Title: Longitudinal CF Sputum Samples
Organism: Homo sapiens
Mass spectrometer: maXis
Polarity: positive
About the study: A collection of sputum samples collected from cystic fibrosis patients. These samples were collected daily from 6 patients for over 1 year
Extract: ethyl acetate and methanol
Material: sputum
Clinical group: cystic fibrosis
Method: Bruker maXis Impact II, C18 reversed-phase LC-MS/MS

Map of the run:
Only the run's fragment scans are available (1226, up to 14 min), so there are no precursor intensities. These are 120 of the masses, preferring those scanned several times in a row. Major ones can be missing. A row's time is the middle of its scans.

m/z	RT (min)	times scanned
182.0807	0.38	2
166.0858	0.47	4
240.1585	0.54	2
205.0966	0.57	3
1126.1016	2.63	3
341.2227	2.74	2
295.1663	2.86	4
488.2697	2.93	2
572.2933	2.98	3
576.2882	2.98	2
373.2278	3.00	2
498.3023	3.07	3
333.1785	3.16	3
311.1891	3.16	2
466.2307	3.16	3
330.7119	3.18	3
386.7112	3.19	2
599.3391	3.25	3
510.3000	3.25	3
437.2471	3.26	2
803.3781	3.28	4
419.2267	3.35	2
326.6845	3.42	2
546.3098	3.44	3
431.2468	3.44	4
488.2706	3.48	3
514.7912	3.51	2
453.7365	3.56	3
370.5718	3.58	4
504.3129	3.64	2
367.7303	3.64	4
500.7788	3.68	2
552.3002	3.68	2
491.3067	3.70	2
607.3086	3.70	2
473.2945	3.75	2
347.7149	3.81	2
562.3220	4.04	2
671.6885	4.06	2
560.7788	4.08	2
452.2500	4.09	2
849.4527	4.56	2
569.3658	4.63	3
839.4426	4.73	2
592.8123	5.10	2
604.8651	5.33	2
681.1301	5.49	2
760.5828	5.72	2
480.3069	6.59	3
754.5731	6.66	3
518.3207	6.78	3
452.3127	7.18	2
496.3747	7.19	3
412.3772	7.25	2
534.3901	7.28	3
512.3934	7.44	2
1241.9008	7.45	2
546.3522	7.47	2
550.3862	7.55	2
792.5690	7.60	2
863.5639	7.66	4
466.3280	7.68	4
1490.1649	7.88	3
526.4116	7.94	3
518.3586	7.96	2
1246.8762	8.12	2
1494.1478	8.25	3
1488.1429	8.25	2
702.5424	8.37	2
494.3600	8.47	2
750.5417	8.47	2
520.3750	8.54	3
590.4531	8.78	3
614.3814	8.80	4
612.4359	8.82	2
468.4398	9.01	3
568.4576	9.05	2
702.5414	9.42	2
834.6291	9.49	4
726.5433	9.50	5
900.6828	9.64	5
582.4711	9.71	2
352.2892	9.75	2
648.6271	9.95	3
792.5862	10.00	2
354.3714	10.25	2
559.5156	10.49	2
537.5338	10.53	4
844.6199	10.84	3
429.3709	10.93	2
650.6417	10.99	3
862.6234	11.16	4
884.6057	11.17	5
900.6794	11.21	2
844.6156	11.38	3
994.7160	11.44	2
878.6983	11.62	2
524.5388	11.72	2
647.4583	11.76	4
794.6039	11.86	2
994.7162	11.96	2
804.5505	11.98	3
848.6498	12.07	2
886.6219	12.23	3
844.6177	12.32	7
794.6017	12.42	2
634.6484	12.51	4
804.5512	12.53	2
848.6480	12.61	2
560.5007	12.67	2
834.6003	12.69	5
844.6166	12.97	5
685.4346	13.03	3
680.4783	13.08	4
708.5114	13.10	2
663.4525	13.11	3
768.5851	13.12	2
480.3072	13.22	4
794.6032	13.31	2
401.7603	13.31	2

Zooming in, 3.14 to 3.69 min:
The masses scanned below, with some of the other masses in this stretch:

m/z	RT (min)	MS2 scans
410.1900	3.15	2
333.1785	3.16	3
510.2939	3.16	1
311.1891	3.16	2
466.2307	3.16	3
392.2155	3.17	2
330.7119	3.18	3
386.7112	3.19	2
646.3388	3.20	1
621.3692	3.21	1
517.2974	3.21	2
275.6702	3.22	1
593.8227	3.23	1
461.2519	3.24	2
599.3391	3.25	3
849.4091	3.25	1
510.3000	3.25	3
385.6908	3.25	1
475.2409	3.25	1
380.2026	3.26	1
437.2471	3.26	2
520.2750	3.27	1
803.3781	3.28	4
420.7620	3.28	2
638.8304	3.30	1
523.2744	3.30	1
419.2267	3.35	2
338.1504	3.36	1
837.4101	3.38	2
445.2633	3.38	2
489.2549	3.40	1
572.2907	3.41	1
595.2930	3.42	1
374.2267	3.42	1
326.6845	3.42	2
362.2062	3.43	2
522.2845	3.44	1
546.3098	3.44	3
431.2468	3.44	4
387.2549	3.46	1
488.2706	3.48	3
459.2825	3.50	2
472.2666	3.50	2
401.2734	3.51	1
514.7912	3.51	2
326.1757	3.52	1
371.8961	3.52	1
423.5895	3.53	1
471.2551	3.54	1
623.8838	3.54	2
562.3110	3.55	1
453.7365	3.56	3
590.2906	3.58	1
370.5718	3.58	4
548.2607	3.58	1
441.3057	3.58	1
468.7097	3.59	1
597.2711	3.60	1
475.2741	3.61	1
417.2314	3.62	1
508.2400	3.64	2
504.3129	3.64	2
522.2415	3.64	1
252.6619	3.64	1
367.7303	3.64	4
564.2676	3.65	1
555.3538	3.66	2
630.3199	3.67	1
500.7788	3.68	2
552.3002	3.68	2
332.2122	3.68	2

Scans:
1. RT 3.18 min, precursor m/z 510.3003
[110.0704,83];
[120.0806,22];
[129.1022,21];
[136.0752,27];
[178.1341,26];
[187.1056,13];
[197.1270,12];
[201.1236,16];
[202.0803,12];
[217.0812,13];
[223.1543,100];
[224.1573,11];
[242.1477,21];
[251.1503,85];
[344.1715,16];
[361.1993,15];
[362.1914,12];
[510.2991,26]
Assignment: Ion C23H40N7O6+, likely [M+H]+ of C23H39N7O6; structure open.
Assigned peaks:
  110.0704 C5H8N3+
  120.0806 C8H10N+
  129.1022 C6H13N2O+
  136.0752 C8H10NO+
  178.1341 C10H16N3+
  197.1270 C10H17N2O2+
  201.1236 C9H17N2O3+
  217.0812 C8H13N2O5+
  223.1543 C11H19N4O+
  242.1477 C9H18N6O2+•
  251.1503 C12H19N4O2+
  344.1715 C19H24N2O4+•
  362.1914 C16H24N7O3+ (C7H16O3 lost)
  510.2991 precursor

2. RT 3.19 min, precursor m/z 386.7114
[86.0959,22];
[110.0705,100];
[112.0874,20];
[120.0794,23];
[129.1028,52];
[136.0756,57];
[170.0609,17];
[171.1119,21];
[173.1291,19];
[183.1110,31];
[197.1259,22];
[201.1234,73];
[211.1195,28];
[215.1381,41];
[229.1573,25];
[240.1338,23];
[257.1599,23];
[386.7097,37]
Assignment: Small ions: 136.0756 C8H10NO+, 110.0705 C5H8N3+, 86.0959 C5H12N+. Commonly read as 136.0756 (tyrosine immonium), 110.0705 (histidine immonium), 86.0959 (leucine or isoleucine immonium), though other structures fit.

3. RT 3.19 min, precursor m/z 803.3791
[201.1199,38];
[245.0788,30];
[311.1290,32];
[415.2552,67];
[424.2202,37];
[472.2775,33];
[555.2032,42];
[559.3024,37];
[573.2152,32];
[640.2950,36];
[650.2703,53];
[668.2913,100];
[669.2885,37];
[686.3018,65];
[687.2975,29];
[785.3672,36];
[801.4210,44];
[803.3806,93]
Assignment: Neutral losses: H2O to 785.3672.

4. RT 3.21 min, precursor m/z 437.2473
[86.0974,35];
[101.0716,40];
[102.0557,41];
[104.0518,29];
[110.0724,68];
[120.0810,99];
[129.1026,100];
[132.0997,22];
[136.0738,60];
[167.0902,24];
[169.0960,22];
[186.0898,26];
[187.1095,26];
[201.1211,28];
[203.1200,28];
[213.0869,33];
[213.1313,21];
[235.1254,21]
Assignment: Small ions: 120.0810 C8H10N+. Commonly read as 120.0810 (phenylalanine immonium), though other structures fit.

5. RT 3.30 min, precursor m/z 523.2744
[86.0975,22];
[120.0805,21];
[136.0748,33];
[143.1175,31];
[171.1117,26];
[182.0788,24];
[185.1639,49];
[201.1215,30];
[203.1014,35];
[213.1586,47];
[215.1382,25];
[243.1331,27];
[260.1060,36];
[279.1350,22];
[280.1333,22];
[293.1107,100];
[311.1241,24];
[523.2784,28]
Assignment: Ion C25H39N4O8+, likely [M+H]+ of C25H38N4O8; structure open.
Assigned peaks:
  120.0805 C8H10N+
  136.0748 C8H10NO+
  143.1175 C7H15N2O+
  171.1117 C8H15N2O2+
  185.1639 C10H21N2O+
  203.1014 C8H15N2O4+
  213.1586 C11H21N2O2+
  215.1382 C10H19N2O3+
  243.1331 C11H19N2O4+
  260.1060 C18H14NO+
  279.1350 C17H17N3O+•
  280.1333 C18H18NO2+
  523.2784 precursor

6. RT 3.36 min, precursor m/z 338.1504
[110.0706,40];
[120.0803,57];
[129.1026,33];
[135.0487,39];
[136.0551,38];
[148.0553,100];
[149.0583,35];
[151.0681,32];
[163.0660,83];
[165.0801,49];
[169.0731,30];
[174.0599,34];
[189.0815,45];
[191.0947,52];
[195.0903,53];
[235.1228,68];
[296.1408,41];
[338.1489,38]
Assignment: Ion C16H21FN3O4+, likely [M+H]+ of C16H20FN3O4; structure open.
Assigned peaks:
  110.0706 C5H8N3+
  120.0803 C8H10N+
  129.1026 C6H13N2O+
  136.0551 C8H7FN+
  148.0553 C9H7FN+ (C7H14N2O4 lost)
  163.0660 C9H8FN2+ (C7H13NO4 lost)
  189.0815 C11H10FN2+ (C5H11NO4 lost)
  195.0903 C13H11N2+
  235.1228 C13H16FN2O+ (C3H5NO3 lost)
  338.1489 precursor

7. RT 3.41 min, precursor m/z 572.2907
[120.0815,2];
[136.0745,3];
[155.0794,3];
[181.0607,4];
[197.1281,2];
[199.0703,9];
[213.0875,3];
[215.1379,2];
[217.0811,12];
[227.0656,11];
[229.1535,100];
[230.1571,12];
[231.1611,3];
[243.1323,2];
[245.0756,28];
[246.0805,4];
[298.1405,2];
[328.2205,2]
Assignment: The ion is C25H42N5O10+.
Assigned peaks:
  199.0703 C8H11N2O4+
  217.0811 C8H13N2O5+
  227.0656 C9H11N2O5+
  229.1535 C11H21N2O3+
  245.0756 C9H13N2O6+

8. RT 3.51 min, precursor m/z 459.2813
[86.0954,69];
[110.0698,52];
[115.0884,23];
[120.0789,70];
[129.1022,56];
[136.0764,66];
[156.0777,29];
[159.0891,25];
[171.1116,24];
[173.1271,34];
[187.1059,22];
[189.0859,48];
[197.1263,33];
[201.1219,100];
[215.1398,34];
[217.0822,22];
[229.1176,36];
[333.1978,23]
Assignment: Small ions: 129.1022 C6H13N2O+.

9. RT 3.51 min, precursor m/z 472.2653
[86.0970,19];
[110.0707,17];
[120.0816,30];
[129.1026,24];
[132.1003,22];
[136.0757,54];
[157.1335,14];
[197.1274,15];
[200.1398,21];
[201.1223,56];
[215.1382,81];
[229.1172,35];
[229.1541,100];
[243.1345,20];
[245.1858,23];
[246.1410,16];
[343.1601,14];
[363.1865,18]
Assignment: Small ions: 157.1335 C8H17N2O+, 136.0757 C8H10NO+, 110.0707 C5H8N3+. Commonly read as 136.0757 (tyrosine immonium), 110.0707 (histidine immonium), though other structures fit.

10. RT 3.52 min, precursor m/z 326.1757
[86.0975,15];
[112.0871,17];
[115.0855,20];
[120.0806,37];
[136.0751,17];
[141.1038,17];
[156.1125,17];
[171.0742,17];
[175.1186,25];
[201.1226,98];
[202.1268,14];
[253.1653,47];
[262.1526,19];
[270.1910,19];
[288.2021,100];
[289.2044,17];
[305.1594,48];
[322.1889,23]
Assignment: Small ions: 136.0751 C8H10NO+, 120.0806 C8H10N+, 115.0855 C5H11N2O+. Commonly read as 136.0751 (tyrosine immonium), 120.0806 (phenylalanine immonium), though other structures fit.

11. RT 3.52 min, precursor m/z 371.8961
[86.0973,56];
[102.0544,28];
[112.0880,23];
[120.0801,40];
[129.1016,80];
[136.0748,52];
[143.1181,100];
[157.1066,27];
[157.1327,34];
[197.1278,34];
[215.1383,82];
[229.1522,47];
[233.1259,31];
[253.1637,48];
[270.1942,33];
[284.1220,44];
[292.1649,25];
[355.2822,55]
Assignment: Small ions: 129.1016 C6H13N2O+, 120.0801 C8H10N+, 102.0544 C4H8NO2+. Commonly read as 120.0801 (phenylalanine immonium), though other structures fit.

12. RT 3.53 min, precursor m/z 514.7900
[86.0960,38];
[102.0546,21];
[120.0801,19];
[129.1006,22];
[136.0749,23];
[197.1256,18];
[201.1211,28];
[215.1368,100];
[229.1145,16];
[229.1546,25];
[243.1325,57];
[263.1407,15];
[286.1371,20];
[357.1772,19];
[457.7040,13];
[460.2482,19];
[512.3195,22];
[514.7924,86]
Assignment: Small ions: 120.0801 C8H10N+, 102.0546 C4H8NO2+, 86.0960 C5H12N+. Commonly read as 120.0801 (phenylalanine immonium), 86.0960 (leucine or isoleucine immonium), though other structures fit.

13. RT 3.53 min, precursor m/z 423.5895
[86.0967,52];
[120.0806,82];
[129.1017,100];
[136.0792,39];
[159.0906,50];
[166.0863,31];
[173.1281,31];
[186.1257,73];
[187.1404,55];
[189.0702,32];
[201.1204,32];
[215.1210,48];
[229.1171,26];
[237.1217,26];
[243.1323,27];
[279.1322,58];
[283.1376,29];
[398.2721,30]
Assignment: Small ions: 173.1281 C8H17N2O2+, 166.0863 C9H12NO2+, 159.0906 C10H11N2+, 129.1017 C6H13N2O+, 120.0806 C8H10N+, 86.0967 C5H12N+. Commonly read as 159.0906 (tryptophan immonium), 120.0806 (phenylalanine immonium), 86.0967 (leucine or isoleucine immonium), though other structures fit.

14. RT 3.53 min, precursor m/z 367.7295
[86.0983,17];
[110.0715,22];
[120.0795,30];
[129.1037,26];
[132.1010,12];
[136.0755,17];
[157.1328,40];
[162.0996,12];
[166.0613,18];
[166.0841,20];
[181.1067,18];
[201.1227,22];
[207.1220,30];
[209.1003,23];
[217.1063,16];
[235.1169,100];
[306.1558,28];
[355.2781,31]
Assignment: Small ions: 157.1328 C8H17N2O+, 136.0755 C8H10NO+. Commonly read as 136.0755 (tyrosine immonium), though other structures fit.

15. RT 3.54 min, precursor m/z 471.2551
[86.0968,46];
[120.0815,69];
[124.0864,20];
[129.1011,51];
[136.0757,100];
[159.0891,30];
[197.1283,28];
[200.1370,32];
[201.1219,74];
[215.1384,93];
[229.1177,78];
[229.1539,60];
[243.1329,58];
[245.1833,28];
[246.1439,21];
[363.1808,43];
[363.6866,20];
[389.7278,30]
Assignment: Ion formula probably C20H35N6O7+. This spectrum alone may not be enough to confirm it.
Structure candidates for C20H34N6O7 [M+H]+, most likely first:
  0.06 CC(C)CC(NC(=O)C(CCC(N)=O)NC(=O)C1CCCN1C(=O)C(N)CC(N)=O)C(=O)O (in silico)
  0.04 CCC(C)C(NC(=O)C(CCC(N)=O)NC(=O)C1CCCN1C(=O)C(N)CC(N)=O)C(=O)O (in silico)
  0.90 none of these
Assigned peaks:
  86.0968 C5H12N+
  124.0864 C6H10N3+
  129.1011 C6H13N2O+
  136.0757 C8H10NO+
  197.1283 C10H17N2O2+
  201.1219 C9H17N2O3+
  215.1384 C10H19N2O3+
  229.1177 C10H17N2O4+
  229.1539 C11H21N2O3+
  243.1329 C11H19N2O4+
  246.1439 C10H20N3O4+

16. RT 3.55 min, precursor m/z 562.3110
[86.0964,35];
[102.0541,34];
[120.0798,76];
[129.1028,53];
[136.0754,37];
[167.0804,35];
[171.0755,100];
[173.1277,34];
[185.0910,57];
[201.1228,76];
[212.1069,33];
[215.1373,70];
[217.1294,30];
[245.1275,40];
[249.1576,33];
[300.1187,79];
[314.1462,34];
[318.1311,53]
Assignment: Small ions: 173.1277 C8H17N2O2+, 171.0755 C7H11N2O3+, 136.0754 C8H10NO+, 120.0798 C8H10N+, 102.0541 C4H8NO2+, 86.0964 C5H12N+. Commonly read as 136.0754 (tyrosine immonium), 120.0798 (phenylalanine immonium), 86.0964 (leucine or isoleucine immonium), though other structures fit.

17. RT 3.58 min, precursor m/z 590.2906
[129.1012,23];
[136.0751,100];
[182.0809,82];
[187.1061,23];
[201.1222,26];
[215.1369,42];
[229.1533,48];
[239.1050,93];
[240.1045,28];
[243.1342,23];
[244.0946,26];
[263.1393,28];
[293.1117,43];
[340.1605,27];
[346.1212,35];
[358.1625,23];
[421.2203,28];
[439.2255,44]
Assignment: Small ions: 136.0751 C8H10NO+. Commonly read as 136.0751 (tyrosine immonium), though other structures fit.

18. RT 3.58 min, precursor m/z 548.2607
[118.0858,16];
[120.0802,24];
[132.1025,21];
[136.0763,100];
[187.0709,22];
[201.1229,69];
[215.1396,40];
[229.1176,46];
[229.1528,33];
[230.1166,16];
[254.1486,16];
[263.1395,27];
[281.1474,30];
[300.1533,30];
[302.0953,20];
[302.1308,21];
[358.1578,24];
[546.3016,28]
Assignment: Small ions: 120.0802 C8H10N+, 118.0858 C5H12NO2+. Commonly read as 120.0802 (phenylalanine immonium), though other structures fit.

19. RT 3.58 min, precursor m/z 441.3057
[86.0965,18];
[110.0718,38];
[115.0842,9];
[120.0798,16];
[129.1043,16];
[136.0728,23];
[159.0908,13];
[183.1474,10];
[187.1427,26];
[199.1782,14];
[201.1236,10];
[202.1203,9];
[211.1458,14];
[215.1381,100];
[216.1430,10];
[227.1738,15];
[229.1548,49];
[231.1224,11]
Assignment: Ion C22H41N4O5+, likely [M+H]+ of C22H40N4O5; structure open. This scan alone may not settle the call.
Assigned peaks:
  86.0965 C5H12N+
  110.0718 C5H8N3+
  120.0798 C8H10N+
  159.0908 C10H11N2+
  187.1427 C9H19N2O2+
  201.1236 C9H17N2O3+
  215.1381 C10H19N2O3+
  227.1738 C12H23N2O2+
  229.1548 C11H21N2O3+

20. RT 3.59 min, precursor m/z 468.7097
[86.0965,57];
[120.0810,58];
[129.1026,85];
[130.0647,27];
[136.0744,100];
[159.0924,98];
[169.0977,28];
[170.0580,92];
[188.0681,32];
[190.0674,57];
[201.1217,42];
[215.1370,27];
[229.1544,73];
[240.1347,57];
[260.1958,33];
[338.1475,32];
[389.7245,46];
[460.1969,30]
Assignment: Small ions: 130.0647 C9H8N+, 120.0810 C8H10N+, 86.0965 C5H12N+. Commonly read as 130.0647 (indole methylene), 120.0810 (phenylalanine immonium), 86.0965 (leucine or isoleucine immonium), though other structures fit.

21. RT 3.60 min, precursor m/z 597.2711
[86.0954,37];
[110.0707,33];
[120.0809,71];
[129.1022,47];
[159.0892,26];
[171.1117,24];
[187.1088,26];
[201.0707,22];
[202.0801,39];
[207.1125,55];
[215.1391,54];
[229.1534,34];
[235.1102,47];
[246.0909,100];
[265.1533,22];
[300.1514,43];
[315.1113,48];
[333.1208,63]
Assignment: Small ions: 129.1022 C6H13N2O+, 120.0809 C8H10N+, 110.0707 C5H8N3+. Commonly read as 120.0809 (phenylalanine immonium), 110.0707 (histidine immonium), though other structures fit.

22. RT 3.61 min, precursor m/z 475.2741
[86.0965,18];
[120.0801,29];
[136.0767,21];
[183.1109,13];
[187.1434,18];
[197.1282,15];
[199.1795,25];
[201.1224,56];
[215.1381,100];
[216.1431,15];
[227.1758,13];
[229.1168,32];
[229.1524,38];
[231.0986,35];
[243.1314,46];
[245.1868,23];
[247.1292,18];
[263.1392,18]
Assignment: Ion formula probably C21H39N4O8+.
Assigned peaks:
  86.0965 C5H12N+
  120.0801 C8H10N+
  187.1434 C9H19N2O2+
  197.1282 C10H17N2O2+
  199.1795 C11H23N2O+
  201.1224 C9H17N2O3+
  215.1381 C10H19N2O3+
  229.1168 C10H17N2O4+
  231.0986 C12H13N3O2+•
  245.1868 C15H23N3+•

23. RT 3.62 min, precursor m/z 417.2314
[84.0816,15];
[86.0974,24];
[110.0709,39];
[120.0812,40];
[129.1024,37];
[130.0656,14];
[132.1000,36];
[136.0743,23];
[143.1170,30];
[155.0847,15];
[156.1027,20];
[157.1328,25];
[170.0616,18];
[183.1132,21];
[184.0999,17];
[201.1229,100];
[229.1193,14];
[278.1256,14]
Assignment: Small ions: 157.1328 C8H17N2O+, 155.0847 C12H11+, 129.1024 C6H13N2O+, 110.0709 C5H8N3+. Commonly read as 110.0709 (histidine immonium), though other structures fit.

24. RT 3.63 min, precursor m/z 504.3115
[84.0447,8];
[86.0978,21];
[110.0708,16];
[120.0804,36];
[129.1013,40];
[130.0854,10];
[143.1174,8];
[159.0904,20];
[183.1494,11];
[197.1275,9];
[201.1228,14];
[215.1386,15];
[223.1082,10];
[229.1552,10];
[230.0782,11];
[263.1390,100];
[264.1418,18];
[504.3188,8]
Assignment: Small ions: 143.1174 C7H15N2O+, 120.0804 C8H10N+, 110.0708 C5H8N3+, 84.0447 C4H6NO+. Commonly read as 120.0804 (phenylalanine immonium), 110.0708 (histidine immonium), though other structures fit.

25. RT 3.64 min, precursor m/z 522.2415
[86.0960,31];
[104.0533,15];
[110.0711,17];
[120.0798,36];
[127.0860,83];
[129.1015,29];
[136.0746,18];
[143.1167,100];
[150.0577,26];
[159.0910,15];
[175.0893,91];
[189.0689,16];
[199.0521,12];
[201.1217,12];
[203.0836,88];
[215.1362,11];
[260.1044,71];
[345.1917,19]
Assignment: Ion formula probably C21H40N5O6S2+.
Assigned peaks:
  86.0960 C5H12N+
  104.0533 C4H10NS+
  110.0711 C5H8N3+
  120.0798 C8H10N+
  127.0860 C6H11N2O+
  129.1015 C6H13N2O+
  136.0746 C8H10NO+
  143.1167 C7H15N2O+
  150.0577 C5H12NO2S+
  159.0910 C10H11N2+
  175.0893 C7H15N2OS+
  199.0521 C8H11N2O2S+
  203.0836 C8H15N2O2S+

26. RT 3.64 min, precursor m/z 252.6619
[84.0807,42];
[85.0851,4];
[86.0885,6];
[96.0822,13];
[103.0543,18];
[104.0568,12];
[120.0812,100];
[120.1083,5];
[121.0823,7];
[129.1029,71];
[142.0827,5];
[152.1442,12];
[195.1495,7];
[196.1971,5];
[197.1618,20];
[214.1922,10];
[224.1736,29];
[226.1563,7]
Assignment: Unassigned.

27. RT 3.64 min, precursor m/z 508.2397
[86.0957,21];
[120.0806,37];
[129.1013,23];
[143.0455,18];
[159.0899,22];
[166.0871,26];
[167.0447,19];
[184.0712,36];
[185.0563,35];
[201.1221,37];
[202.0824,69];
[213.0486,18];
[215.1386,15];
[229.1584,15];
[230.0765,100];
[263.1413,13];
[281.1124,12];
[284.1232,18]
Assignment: Small ions: 120.0806 C8H10N+, 86.0957 C5H12N+. Commonly read as 120.0806 (phenylalanine immonium), though other structures fit.

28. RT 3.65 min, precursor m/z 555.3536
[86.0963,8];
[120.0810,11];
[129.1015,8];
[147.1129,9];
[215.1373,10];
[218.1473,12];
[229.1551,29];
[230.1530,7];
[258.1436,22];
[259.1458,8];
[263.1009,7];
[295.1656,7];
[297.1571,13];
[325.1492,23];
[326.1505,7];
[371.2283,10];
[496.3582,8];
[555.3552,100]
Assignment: Small ions: 120.0810 C8H10N+, 86.0963 C5H12N+. Commonly read as 120.0810 (phenylalanine immonium), 86.0963 (leucine or isoleucine immonium), though other structures fit.

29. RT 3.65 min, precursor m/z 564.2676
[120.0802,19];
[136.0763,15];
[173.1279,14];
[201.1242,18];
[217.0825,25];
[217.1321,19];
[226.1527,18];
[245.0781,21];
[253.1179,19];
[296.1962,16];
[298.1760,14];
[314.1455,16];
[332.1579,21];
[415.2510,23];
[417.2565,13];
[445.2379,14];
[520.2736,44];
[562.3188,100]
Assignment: Small ions: 173.1279 C8H17N2O2+, 120.0802 C8H10N+. Commonly read as 120.0802 (phenylalanine immonium), though other structures fit.

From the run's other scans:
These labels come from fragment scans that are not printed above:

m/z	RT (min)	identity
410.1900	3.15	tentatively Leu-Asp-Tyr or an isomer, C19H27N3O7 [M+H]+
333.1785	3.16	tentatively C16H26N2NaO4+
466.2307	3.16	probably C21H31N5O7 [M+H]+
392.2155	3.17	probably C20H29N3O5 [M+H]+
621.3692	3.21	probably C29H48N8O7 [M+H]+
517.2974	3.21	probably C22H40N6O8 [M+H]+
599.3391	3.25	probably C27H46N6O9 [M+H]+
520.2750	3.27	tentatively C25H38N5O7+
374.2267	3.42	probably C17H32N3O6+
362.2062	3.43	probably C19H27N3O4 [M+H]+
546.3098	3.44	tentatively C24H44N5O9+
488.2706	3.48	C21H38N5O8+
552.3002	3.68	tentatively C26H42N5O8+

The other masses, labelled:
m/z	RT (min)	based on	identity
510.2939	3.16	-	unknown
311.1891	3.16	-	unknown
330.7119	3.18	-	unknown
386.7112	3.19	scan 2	unknown
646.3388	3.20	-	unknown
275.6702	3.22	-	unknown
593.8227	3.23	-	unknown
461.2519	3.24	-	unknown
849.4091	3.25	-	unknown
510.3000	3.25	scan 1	probably C23H39N7O6 [M+H]+
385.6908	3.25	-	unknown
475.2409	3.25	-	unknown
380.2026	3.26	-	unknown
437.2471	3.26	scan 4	unknown
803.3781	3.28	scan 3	unknown
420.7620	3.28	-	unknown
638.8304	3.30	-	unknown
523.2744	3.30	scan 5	probably C25H38N4O8 [M+H]+
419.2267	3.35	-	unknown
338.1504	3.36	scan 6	probably C16H20FN3O4 [M+H]+
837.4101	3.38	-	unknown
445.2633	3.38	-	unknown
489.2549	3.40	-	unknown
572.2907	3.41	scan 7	C25H42N5O10+
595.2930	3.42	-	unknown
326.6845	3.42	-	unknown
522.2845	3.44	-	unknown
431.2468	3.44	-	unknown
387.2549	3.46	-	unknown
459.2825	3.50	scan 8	unknown
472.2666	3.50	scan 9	unknown
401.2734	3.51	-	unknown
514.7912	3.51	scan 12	unknown
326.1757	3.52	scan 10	unknown
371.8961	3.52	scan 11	unknown
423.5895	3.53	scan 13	unknown
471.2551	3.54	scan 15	tentatively C20H35N6O7+
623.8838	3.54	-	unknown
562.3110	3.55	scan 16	unknown
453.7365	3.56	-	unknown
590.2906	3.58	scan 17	unknown
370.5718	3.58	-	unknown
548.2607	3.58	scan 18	unknown
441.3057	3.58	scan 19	probably C22H40N4O5 [M+H]+
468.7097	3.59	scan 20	unknown
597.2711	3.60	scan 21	unknown
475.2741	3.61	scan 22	tentatively C21H39N4O8+
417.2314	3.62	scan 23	unknown
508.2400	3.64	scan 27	unknown
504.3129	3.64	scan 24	unknown
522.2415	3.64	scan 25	tentatively C21H40N5O6S2+
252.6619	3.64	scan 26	unknown
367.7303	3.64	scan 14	unknown
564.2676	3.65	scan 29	unknown
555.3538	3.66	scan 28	unknown
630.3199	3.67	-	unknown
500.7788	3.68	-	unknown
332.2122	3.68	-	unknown